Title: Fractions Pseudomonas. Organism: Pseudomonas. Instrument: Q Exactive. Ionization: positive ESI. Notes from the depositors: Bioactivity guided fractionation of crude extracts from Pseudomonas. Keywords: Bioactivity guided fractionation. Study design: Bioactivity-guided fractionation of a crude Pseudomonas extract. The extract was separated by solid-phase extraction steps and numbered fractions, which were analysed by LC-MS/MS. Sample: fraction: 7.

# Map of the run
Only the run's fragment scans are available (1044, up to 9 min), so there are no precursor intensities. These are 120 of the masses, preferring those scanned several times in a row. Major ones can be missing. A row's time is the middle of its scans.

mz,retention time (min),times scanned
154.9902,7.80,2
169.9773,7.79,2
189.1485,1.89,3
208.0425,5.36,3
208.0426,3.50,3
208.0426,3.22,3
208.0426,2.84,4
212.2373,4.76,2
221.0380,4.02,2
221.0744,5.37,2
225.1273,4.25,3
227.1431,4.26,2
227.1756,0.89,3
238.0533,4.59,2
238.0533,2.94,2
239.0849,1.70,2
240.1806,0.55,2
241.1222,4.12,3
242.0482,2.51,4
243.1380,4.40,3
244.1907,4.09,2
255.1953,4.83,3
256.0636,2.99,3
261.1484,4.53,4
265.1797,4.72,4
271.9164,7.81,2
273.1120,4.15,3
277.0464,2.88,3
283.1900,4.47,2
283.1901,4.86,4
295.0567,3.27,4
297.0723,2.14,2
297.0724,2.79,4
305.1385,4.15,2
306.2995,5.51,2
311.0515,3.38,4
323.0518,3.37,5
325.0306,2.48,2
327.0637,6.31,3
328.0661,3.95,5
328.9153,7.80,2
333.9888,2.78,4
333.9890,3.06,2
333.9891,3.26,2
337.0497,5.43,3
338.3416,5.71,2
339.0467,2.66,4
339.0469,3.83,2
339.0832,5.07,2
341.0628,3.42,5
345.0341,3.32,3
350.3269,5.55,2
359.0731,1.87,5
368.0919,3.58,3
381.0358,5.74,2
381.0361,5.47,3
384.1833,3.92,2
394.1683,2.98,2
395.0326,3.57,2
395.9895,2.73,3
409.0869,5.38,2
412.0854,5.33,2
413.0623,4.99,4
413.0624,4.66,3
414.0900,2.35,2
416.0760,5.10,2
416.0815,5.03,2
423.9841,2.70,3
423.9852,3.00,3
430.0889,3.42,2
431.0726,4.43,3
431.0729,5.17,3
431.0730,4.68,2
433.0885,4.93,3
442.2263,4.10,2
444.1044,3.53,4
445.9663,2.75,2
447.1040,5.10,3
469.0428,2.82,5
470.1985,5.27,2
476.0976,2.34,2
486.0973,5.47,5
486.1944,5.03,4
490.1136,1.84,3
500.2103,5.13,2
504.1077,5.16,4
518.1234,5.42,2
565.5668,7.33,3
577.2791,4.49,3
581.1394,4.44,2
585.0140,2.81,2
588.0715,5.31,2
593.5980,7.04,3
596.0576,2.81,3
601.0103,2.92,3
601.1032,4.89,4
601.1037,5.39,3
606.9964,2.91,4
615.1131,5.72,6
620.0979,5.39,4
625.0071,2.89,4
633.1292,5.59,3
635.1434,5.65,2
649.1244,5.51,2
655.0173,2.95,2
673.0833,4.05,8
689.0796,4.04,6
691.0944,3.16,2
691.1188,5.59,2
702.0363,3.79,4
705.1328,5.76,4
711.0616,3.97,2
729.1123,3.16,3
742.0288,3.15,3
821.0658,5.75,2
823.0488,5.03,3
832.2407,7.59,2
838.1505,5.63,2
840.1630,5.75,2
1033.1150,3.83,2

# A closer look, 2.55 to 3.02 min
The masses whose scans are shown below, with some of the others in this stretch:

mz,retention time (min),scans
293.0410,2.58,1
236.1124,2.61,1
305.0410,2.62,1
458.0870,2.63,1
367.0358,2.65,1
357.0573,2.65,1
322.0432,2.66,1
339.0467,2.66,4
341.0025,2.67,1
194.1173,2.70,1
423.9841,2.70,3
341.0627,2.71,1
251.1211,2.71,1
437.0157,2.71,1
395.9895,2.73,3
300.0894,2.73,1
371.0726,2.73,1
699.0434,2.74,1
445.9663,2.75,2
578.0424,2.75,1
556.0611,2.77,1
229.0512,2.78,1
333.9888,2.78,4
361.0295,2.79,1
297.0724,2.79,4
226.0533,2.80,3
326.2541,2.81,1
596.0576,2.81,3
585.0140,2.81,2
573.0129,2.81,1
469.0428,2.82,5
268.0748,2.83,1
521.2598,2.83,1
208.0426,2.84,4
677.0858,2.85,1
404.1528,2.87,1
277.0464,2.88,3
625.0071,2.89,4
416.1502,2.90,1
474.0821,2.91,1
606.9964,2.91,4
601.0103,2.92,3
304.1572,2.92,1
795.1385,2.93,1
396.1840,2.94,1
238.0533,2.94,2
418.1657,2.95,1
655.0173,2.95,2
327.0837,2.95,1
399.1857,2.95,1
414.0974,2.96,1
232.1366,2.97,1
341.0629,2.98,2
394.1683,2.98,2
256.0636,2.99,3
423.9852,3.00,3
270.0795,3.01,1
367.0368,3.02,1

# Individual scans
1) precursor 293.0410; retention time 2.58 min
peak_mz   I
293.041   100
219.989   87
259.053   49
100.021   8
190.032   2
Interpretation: Likely formula C13H12N2O2S2 ([M+H]+, ion C13H13N2O2S2+).
Assigned peaks: m/z 293.041 C13H13N2O2S2+ (precursor); m/z 259.053 C13H11N2O2S+ (loss of H2S); m/z 219.989 C10H6NOS2+ (loss of C3H7NO); m/z 100.021 C4H6NS+ (loss of C9H7NO2S)

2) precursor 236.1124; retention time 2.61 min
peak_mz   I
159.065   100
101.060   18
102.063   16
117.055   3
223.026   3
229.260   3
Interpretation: Likely triacetin, CC(=O)OCC(COC(C)=O)OC(C)=O (C9H14O6, [M+NH4]+).
Assigned peaks: m/z 159.065 C7H11O4+ (loss of C2H7NO2); m/z 101.060 C5H9O2+ (loss of C4H9NO4)
Chance of each structure for C9H14O6 [M+NH4]+: 0.73 triacetin, CC(=O)OCC(COC(C)=O)OC(C)=O; 0.06 1,1-diacetyloxypropan-2-yl acetate, CC(=O)OC(C)C(OC(C)=O)OC(C)=O; 0.21 none of these

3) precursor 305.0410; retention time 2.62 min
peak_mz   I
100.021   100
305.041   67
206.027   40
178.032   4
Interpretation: Likely formula C14H12N2O2S2 ([M+H]+, ion C14H13N2O2S2+).
Assigned peaks: m/z 305.041 C14H13N2O2S2+ (precursor); m/z 206.027 C10H8NO2S+ (loss of C4H5NS); m/z 178.032 C9H8NOS+ (loss of C5H5NOS); m/z 100.021 C4H6NS+

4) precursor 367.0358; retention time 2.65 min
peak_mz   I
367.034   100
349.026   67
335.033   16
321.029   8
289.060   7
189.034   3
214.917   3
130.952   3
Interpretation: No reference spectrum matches. Ranked ion formulas (unconfirmed): C12H16ClN2O7S+, score 0.21; C15H13Cl2N4O3+, score 0.12. Losses from the precursor: H2O to 349.026, CH2O2 to 321.029.

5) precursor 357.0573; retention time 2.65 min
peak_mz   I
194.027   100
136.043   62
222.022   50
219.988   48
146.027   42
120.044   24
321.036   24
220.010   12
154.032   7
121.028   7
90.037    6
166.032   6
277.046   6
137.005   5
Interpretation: Likely formula C14H16N2O5S2 ([M+H]+, ion C14H17N2O5S2+). Class: Carboxylic acids and derivatives.
Assigned peaks: m/z 321.036 C14H13N2O3S2+ (loss of 2 H2O); m/z 277.046 C13H13N2OS2+ (loss of CH4O4); m/z 222.022 C10H8NO3S+ (loss of C4H9NO2S); m/z 220.010 C7H10NO3S2+ (loss of C7H7NO2); m/z 219.988 C10H6NOS2+ (loss of C4H11NO4); m/z 194.027 C9H8NO2S+ (loss of C5H9NO3S); m/z 166.032 C8H8NOS+ (loss of C6H9NO4S); m/z 154.032 C7H8NOS+; m/z 146.027 C5H8NO2S+; m/z 137.005 C7H5OS+; m/z 136.043 C4H10NO2S+; m/z 121.028 C7H5O2+; m/z 120.044 C7H6NO+; m/z 90.037 C3H8NS+

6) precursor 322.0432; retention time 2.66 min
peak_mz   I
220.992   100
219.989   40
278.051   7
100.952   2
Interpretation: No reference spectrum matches. Ranked ion formulas (unconfirmed): C9H13N3O8P+, score 0.17.

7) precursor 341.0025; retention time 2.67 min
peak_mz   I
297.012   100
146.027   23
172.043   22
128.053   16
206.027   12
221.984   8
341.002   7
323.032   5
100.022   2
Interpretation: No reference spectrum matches. Ranked ion formulas (unconfirmed): C14H10N2NaO3S2+, score 0.09. Losses from the precursor: CO2 to 297.012.

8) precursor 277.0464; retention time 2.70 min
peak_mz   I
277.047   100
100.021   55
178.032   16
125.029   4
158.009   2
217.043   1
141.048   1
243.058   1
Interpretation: Ion formula probably C13H13N2OS2+.
Assigned peaks: m/z 277.047 C13H13N2OS2+ (precursor); m/z 178.032 C9H8NOS+ (loss of C4H5NS); m/z 158.009 C6H8NS2+ (loss of C7H5NO); m/z 100.021 C4H6NS+ (loss of C9H7NOS)

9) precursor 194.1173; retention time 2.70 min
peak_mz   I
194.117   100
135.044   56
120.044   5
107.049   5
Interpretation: Ion formula C11H16NO2+; adduct and structure open.
Assigned peaks: m/z 194.117 C11H16NO2+ (precursor); m/z 135.044 C8H7O2+ (loss of C3H9N); m/z 120.044 C7H6NO+ (loss of C4H10O); m/z 107.049 C7H7O+ (loss of C4H9NO)

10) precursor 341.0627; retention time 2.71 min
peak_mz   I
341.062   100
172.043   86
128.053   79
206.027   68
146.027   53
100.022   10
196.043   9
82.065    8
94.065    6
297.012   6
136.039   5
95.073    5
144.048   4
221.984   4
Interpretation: Likely formula C14H16N2O4S2 ([M+H]+, ion C14H17N2O4S2+). Class: Carboxylic acids and derivatives.
Assigned peaks: m/z 341.062 C14H17N2O4S2+ (precursor); m/z 206.027 C10H8NO2S+ (loss of C4H9NO2S); m/z 196.043 C9H10NO2S+ (loss of C5H7NO2S); m/z 172.043 C7H10NO2S+ (loss of C7H7NO2S); m/z 146.027 C5H8NO2S+ (loss of C9H9NO2S); m/z 144.048 C6H10NOS+ (loss of C8H7NO3S); m/z 136.039 C7H6NO2+; m/z 128.053 C6H10NS+; m/z 100.022 C4H6NS+; m/z 94.065 C6H8N+; m/z 82.065 C5H8N+

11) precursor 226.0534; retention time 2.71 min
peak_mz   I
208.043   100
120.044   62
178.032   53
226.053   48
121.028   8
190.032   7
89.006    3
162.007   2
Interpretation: Likely formula C10H11NO3S ([M+H]+, ion C10H12NO3S+).
Assigned peaks: m/z 226.053 C10H12NO3S+ (precursor); m/z 208.043 C10H10NO2S+ (loss of H2O); m/z 190.032 C10H8NOS+ (loss of 2 H2O); m/z 178.032 C9H8NOS+ (loss of CH4O2); m/z 121.028 C7H5O2+ (loss of C3H7NOS); m/z 120.044 C7H6NO+ (loss of C3H6O2S)
Chance of each structure for C10H11NO3S [M+H]+: 0.05 OCC1N=C(c2ccccc2O)SC1O (in silico); 0.04 Oc1ccccc1C1=NC(C(O)O)CS1 (in silico); 0.03 OCC1(O)CSC(c2ccccc2O)=N1 (in silico); 0.88 none of these

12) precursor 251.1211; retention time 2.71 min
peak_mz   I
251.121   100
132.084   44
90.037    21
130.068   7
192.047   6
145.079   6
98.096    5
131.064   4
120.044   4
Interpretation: Likely formula C13H18N2OS ([M+H]+, ion C13H19N2OS+).
Assigned peaks: m/z 251.121 C13H19N2OS+ (precursor); m/z 192.047 C10H10NOS+ (loss of C3H9N); m/z 145.079 C6H13N2S+ (loss of C7H6O); m/z 132.084 C6H14NS+ (loss of C7H5NO); m/z 131.064 C5H11N2S+ (loss of C8H8O); m/z 130.068 C6H12NS+ (loss of C7H7NO); m/z 120.044 C7H6NO+ (loss of C6H13NS); m/z 98.096 C6H12N+ (loss of C7H7NOS); m/z 90.037 C3H8NS+ (loss of C10H11NO)
Chance of each structure for C13H18N2OS [M+H]+: 0.08 CC(C)NCC1CSC(c2ccccc2O)=N1 (in silico); 0.03 CC(C)NCC1CSC(=Nc2ccccc2)O1 (in silico); 0.89 none of these

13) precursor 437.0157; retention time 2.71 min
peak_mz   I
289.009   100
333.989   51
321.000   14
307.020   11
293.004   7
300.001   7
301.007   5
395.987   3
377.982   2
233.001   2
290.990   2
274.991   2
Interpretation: Ion formula probably C15H13N6O4S3+.
Assigned peaks: m/z 333.989 C12H8N5OS3+ (loss of C3H5NO3); m/z 307.020 C13H11N2O3S2+ (loss of C2H2N4OS); m/z 301.007 C9H9N4O4S2+ (loss of C6H4N2S); m/z 293.004 C12H9N2O3S2+ (loss of C3H4N4OS); m/z 289.009 C13H9N2O2S2+ (loss of C2H4N4O2S)
Chance of each structure for C15H12N6O4S3 [M+H]+: 0.21 Cn1nnnc1S(=O)(=O)c1ncnc2scc(-c3cccc(S(C)(=O)=O)c3)c12 (in silico); 0.79 none of these

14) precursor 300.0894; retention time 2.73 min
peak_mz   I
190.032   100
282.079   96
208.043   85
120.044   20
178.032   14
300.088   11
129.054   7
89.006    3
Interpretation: Likely formula C13H17NO5S ([M+H]+, ion C13H18NO5S+).
Assigned peaks: m/z 300.088 C13H18NO5S+ (precursor); m/z 282.079 C13H16NO4S+ (loss of H2O); m/z 208.043 C10H10NO2S+ (loss of C3H8O3); m/z 190.032 C10H8NOS+; m/z 178.032 C9H8NOS+ (loss of C4H10O4); m/z 129.054 C6H9O3+ (loss of C7H9NO2S); m/z 120.044 C7H6NO+ (loss of C6H12O4S)

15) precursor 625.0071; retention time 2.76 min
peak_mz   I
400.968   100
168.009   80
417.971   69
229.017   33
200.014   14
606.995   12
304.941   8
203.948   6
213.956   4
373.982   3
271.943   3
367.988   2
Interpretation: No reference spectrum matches. Ranked ion formulas (unconfirmed): C17H18N2NaO20S+, score 0.12. Losses from the precursor: H2O to 606.995.

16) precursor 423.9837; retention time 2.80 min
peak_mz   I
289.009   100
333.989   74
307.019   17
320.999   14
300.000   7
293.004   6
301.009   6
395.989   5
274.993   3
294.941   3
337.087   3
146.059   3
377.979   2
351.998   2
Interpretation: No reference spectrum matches. Ranked ion formulas (unconfirmed): C17H15BrNO5S+, score 0.25.

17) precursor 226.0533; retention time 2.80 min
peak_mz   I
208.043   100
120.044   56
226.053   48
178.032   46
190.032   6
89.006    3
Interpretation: Likely formula C10H11NO3S ([M+H]+, ion C10H12NO3S+).
Assigned peaks: m/z 226.053 C10H12NO3S+ (precursor); m/z 208.043 C10H10NO2S+ (loss of H2O); m/z 190.032 C10H8NOS+ (loss of 2 H2O); m/z 178.032 C9H8NOS+ (loss of CH4O2); m/z 120.044 C7H6NO+ (loss of C3H6O2S)
Chance of each structure for C10H11NO3S [M+H]+: 0.05 OCC1N=C(c2ccccc2O)SC1O (in silico); 0.04 Oc1ccccc1C1=NC(C(O)O)CS1 (in silico); 0.03 OCC1(O)CSC(c2ccccc2O)=N1 (in silico); 0.88 none of these

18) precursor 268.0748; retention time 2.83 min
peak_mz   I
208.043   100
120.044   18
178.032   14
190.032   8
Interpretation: Likely formula C11H13N3O3S ([M+H]+, ion C11H14N3O3S+).
Assigned peaks: m/z 208.043 C10H10NO2S+ (loss of CH4N2O); m/z 190.032 C10H8NOS+ (loss of CH6N2O2); m/z 178.032 C9H8NOS+ (loss of C2H6N2O2); m/z 120.044 C7H6NO+ (loss of C4H8N2O2S)

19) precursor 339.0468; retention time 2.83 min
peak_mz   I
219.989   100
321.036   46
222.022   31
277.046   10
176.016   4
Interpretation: Appears at about the same time as scan 5, and together they fit one molecule, C14H16N2O5S2, as [M+H]+ there and [M+H-H2O]+ here. The ion is then C14H15N2O4S2+.
Assigned peaks: m/z 321.036 C14H13N2O3S2+ (loss of H2O); m/z 277.046 C13H13N2OS2+ (loss of CH2O3); m/z 222.022 C10H8NO3S+ (loss of C4H7NOS); m/z 219.989 C10H6NOS2+ (loss of C4H9NO3)

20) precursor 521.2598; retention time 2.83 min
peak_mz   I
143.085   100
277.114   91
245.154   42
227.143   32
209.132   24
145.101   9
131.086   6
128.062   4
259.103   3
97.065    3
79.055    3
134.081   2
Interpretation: Ion formula probably C25H37N4O8+.
Assigned peaks: m/z 277.114 C9H17N4O6+; m/z 245.154 C16H21O2+; m/z 227.143 C16H19O+; m/z 209.132 C16H17+; m/z 145.101 C11H13+; m/z 143.085 C11H11+; m/z 131.086 C10H11+

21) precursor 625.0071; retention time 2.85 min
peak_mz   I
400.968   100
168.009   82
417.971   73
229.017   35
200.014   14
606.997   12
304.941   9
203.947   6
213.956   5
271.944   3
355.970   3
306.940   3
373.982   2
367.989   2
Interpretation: C16H20BrF2N4O15+ fits the precursor's mass; [M+H]+ of C16H19BrF2N4O15. Structure not assigned.
Assigned peaks: m/z 606.997 C16H18BrF2N4O14+ (loss of H2O); m/z 229.017 C7H3F2N4O3+; m/z 203.947 C3H5BrF2NO2+; m/z 168.009 C7H3FNO3+

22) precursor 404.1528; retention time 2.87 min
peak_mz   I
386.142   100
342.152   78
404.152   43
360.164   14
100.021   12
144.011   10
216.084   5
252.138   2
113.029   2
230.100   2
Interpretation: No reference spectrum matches. Ranked ion formulas (unconfirmed): C21H26NO5S+, score 0.89. Top candidate: [M+H]+ of C21H25NO5S. Assuming C21H26NO5S+: peaks explained: 386.142 C21H24NO4S+, 360.164 C20H26NO3S+, 342.152 C20H24NO2S+, 216.084 C13H14NS+, 144.011 C5H6NO2S+, 100.021 C4H6NS+. Losses from the precursor: H2O to 386.142, CO2 to 360.164.

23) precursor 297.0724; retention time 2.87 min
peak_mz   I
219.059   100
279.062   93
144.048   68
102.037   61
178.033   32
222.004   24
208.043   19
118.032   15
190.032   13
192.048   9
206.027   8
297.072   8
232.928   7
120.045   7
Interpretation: Likely formula C13H16N2O2S2 ([M+H]+, ion C13H17N2O2S2+).
Assigned peaks: m/z 297.072 C13H17N2O2S2+ (precursor); m/z 279.062 C13H15N2OS2+ (loss of H2O); m/z 222.004 C10H8NOS2+ (loss of C3H9NO); m/z 219.059 C11H11N2OS+ (loss of C2H6OS); m/z 208.043 C10H10NO2S+ (loss of C3H7NS); m/z 206.027 C10H8NO2S+ (loss of C3H9NS); m/z 192.048 C10H10NOS+ (loss of C3H7NOS); m/z 190.032 C10H8NOS+ (loss of C3H9NOS); m/z 178.033 C9H8NOS+ (loss of C4H9NOS); m/z 144.048 C6H10NOS+ (loss of C7H7NOS); m/z 120.045 C7H6NO+ (loss of C6H11NOS2); m/z 118.032 C4H8NOS+ (loss of C9H9NOS); m/z 102.037 C4H8NS+ (loss of C9H9NO2S)

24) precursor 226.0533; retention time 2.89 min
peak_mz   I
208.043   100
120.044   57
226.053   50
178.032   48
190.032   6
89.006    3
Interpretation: Likely formula C10H11NO3S ([M+H]+, ion C10H12NO3S+).
Assigned peaks: m/z 226.053 C10H12NO3S+ (precursor); m/z 208.043 C10H10NO2S+ (loss of H2O); m/z 190.032 C10H8NOS+ (loss of 2 H2O); m/z 178.032 C9H8NOS+ (loss of CH4O2); m/z 120.044 C7H6NO+ (loss of C3H6O2S)
Chance of each structure for C10H11NO3S [M+H]+: 0.05 OCC1N=C(c2ccccc2O)SC1O (in silico); 0.04 Oc1ccccc1C1=NC(C(O)O)CS1 (in silico); 0.03 OCC1(O)CSC(c2ccccc2O)=N1 (in silico); 0.88 none of these

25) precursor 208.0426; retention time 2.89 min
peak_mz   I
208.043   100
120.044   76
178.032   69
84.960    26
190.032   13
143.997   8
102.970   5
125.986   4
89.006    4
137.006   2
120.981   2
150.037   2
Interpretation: Ion formula C10H10NO2S+; adduct and structure open. Possibly formed in the source.
Assigned peaks: m/z 208.043 C10H10NO2S+ (precursor); m/z 190.032 C10H8NOS+ (loss of H2O); m/z 178.032 C9H8NOS+ (loss of CH2O); m/z 120.044 C7H6NO+ (loss of C3H4OS); m/z 89.006 C3H5OS+ (loss of C7H5NO)

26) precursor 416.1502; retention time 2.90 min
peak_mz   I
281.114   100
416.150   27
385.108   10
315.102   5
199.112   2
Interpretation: Ion formula C20H27NNaO5S+; adduct and structure open. Class: Carboxylic acids and derivatives. Another ion of the same compound would help confirm this.
Assigned peaks: m/z 416.150 C20H27NNaO5S+ (precursor); m/z 385.108 C19H22NaO5S+ (loss of CH5N); m/z 315.102 C16H20NaO3S+ (loss of C4H7NO2); m/z 281.114 C16H18NaO3+ (loss of C4H9NO2S)

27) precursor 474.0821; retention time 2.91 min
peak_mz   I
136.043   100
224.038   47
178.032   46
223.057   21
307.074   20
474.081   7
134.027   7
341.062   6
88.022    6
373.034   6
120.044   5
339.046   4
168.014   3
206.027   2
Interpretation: Likely formula C18H23N3O6S3 ([M+H]+, ion C18H24N3O6S3+). Class: Carboxylic acids and derivatives.
Assigned peaks: m/z 474.081 C18H24N3O6S3+ (precursor); m/z 373.034 C14H17N2O4S3+ (loss of C4H7NO2); m/z 341.062 C14H17N2O4S2+ (loss of C4H7NO2S); m/z 339.046 C14H15N2O4S2+ (loss of C4H9NO2S); m/z 307.074 C14H15N2O4S+ (loss of C4H9NO2S2); m/z 224.038 C10H10NO3S+; m/z 178.032 C9H8NOS+; m/z 136.043 C4H10NO2S+; m/z 134.027 C4H8NO2S+; m/z 120.044 C7H6NO+; m/z 88.022 C3H6NS+

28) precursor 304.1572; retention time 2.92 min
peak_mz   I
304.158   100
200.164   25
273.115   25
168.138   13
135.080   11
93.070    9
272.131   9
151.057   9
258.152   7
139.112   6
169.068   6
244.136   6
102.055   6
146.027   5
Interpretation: Likely formula C14H25NO4S ([M+H]+, ion C14H26NO4S+). Class: Carboxylic acids and derivatives.
Assigned peaks: m/z 304.158 C14H26NO4S+ (precursor); m/z 273.115 C13H21O4S+ (loss of CH5N); m/z 272.131 C13H22NO3S+ (loss of CH4O); m/z 258.152 C13H24NO2S+ (loss of CH2O2); m/z 244.136 C12H22NO2S+ (loss of C2H4O2); m/z 200.164 C11H22NO2+ (loss of C3H4O2S); m/z 169.068 C9H13OS+ (loss of C5H13NO3); m/z 168.138 C10H18NO+ (loss of C4H8O3S); m/z 151.057 C9H11S+; m/z 146.027 C5H8NO2S+ (loss of C9H18O2); m/z 139.112 C9H15O+ (loss of C5H11NO3S); m/z 135.080 C9H11O+; m/z 102.055 C4H8NO2+; m/z 93.070 C7H9+

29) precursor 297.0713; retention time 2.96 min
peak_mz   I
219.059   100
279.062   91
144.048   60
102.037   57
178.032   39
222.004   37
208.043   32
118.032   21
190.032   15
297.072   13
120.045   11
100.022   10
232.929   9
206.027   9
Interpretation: Likely formula C13H16N2O2S2 ([M+H]+, ion C13H17N2O2S2+).
Assigned peaks: m/z 297.072 C13H17N2O2S2+ (precursor); m/z 279.062 C13H15N2OS2+ (loss of H2O); m/z 222.004 C10H8NOS2+ (loss of C3H9NO); m/z 219.059 C11H11N2OS+ (loss of C2H6OS); m/z 208.043 C10H10NO2S+ (loss of C3H7NS); m/z 206.027 C10H8NO2S+ (loss of C3H9NS); m/z 190.032 C10H8NOS+ (loss of C3H9NOS); m/z 178.032 C9H8NOS+ (loss of C4H9NOS); m/z 144.048 C6H10NOS+ (loss of C7H7NOS); m/z 120.045 C7H6NO+ (loss of C6H11NOS2); m/z 118.032 C4H8NOS+ (loss of C9H9NOS); m/z 102.037 C4H8NS+ (loss of C9H9NO2S); m/z 100.022 C4H6NS+ (loss of C9H11NO2S)

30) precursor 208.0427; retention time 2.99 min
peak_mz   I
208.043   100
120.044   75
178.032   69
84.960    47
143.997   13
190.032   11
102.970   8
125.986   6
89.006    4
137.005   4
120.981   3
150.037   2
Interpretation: Ion formula C10H10NO2S+; adduct and structure open. Possibly formed in the source.
Assigned peaks: m/z 208.043 C10H10NO2S+ (precursor); m/z 190.032 C10H8NOS+ (loss of H2O); m/z 178.032 C9H8NOS+ (loss of CH2O); m/z 137.005 C7H5OS+ (loss of C3H5NO); m/z 120.044 C7H6NO+ (loss of C3H4OS); m/z 89.006 C3H5OS+ (loss of C7H5NO)

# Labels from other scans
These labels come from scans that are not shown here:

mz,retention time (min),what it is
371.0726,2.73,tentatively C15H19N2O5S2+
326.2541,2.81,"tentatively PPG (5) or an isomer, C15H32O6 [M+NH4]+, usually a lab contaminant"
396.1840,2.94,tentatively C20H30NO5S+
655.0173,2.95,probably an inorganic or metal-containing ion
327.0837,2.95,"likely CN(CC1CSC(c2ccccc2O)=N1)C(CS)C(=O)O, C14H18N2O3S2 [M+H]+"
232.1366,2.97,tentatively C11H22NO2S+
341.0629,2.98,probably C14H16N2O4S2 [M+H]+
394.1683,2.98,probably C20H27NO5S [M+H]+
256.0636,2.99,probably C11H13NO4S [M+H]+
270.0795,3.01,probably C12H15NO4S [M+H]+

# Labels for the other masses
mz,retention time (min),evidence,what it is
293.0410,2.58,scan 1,probably C13H12N2O2S2 [M+H]+
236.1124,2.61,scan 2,"likely triacetin, C9H14O6 [M+NH4]+"
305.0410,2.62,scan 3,probably C14H12N2O2S2 [M+H]+
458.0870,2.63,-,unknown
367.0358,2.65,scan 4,unknown
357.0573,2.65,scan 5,probably C14H16N2O5S2 [M+H]+
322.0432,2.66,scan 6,unknown
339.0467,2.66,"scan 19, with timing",probably [M+H-H2O]+ of the molecule that gives 357.0573 (C14H16N2O5S2)
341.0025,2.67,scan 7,unknown
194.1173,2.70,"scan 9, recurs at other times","C11H16NO2+ (perhaps background, or a peak's tail)"
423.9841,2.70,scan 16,unknown
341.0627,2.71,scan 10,probably C14H16N2O4S2 [M+H]+
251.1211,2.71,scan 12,probably C13H18N2OS [M+H]+
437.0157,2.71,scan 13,tentatively C15H13N6O4S3+
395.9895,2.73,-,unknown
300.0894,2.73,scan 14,probably C13H17NO5S [M+H]+
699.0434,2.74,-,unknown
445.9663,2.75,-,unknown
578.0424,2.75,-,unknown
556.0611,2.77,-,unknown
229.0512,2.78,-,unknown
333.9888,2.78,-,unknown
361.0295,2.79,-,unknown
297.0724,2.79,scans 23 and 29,probably C13H16N2O2S2 [M+H]+
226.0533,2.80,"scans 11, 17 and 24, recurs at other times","probably C10H11NO3S [M+H]+ (perhaps background, or a peak's tail)"
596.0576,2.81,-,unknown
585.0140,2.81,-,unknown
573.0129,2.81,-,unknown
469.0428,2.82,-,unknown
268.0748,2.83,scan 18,probably C11H13N3O3S [M+H]+
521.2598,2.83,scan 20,tentatively C25H37N4O8+
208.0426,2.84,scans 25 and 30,C10H10NO2S+
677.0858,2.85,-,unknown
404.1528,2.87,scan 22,unknown
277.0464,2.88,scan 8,tentatively C13H13N2OS2+
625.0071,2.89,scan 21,probably C16H19BrF2N4O15 [M+H]+
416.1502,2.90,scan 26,probably C20H27NNaO5S+
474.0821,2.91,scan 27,probably C18H23N3O6S3 [M+H]+
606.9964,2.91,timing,probably [M+H-H2O]+ of the molecule that gives 625.0071 (C16H19BrF2N4O15)
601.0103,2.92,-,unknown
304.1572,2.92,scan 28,probably C14H25NO4S [M+H]+
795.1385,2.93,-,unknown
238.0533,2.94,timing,probably [M+H-H2O]+ of the molecule that gives 256.0636 (C11H13NO4S)
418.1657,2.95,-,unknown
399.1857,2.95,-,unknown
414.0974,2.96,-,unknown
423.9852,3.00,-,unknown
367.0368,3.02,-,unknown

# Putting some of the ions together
- At 2.65 min, 2 masses probably come from one molecule, C14H16N2O5S2: 357.0573 [M+H]+ and 339.0467 [M+H-H2O]+.
- At 2.89 min, 2 masses probably come from one molecule, C16H19BrF2N4O15: 625.0071 [M+H]+ and 606.9964 [M+H-H2O]+.
- At 2.99 min, 2 masses probably come from one molecule, C11H13NO4S: 256.0636 [M+H]+ and 238.0533 [M+H-H2O]+.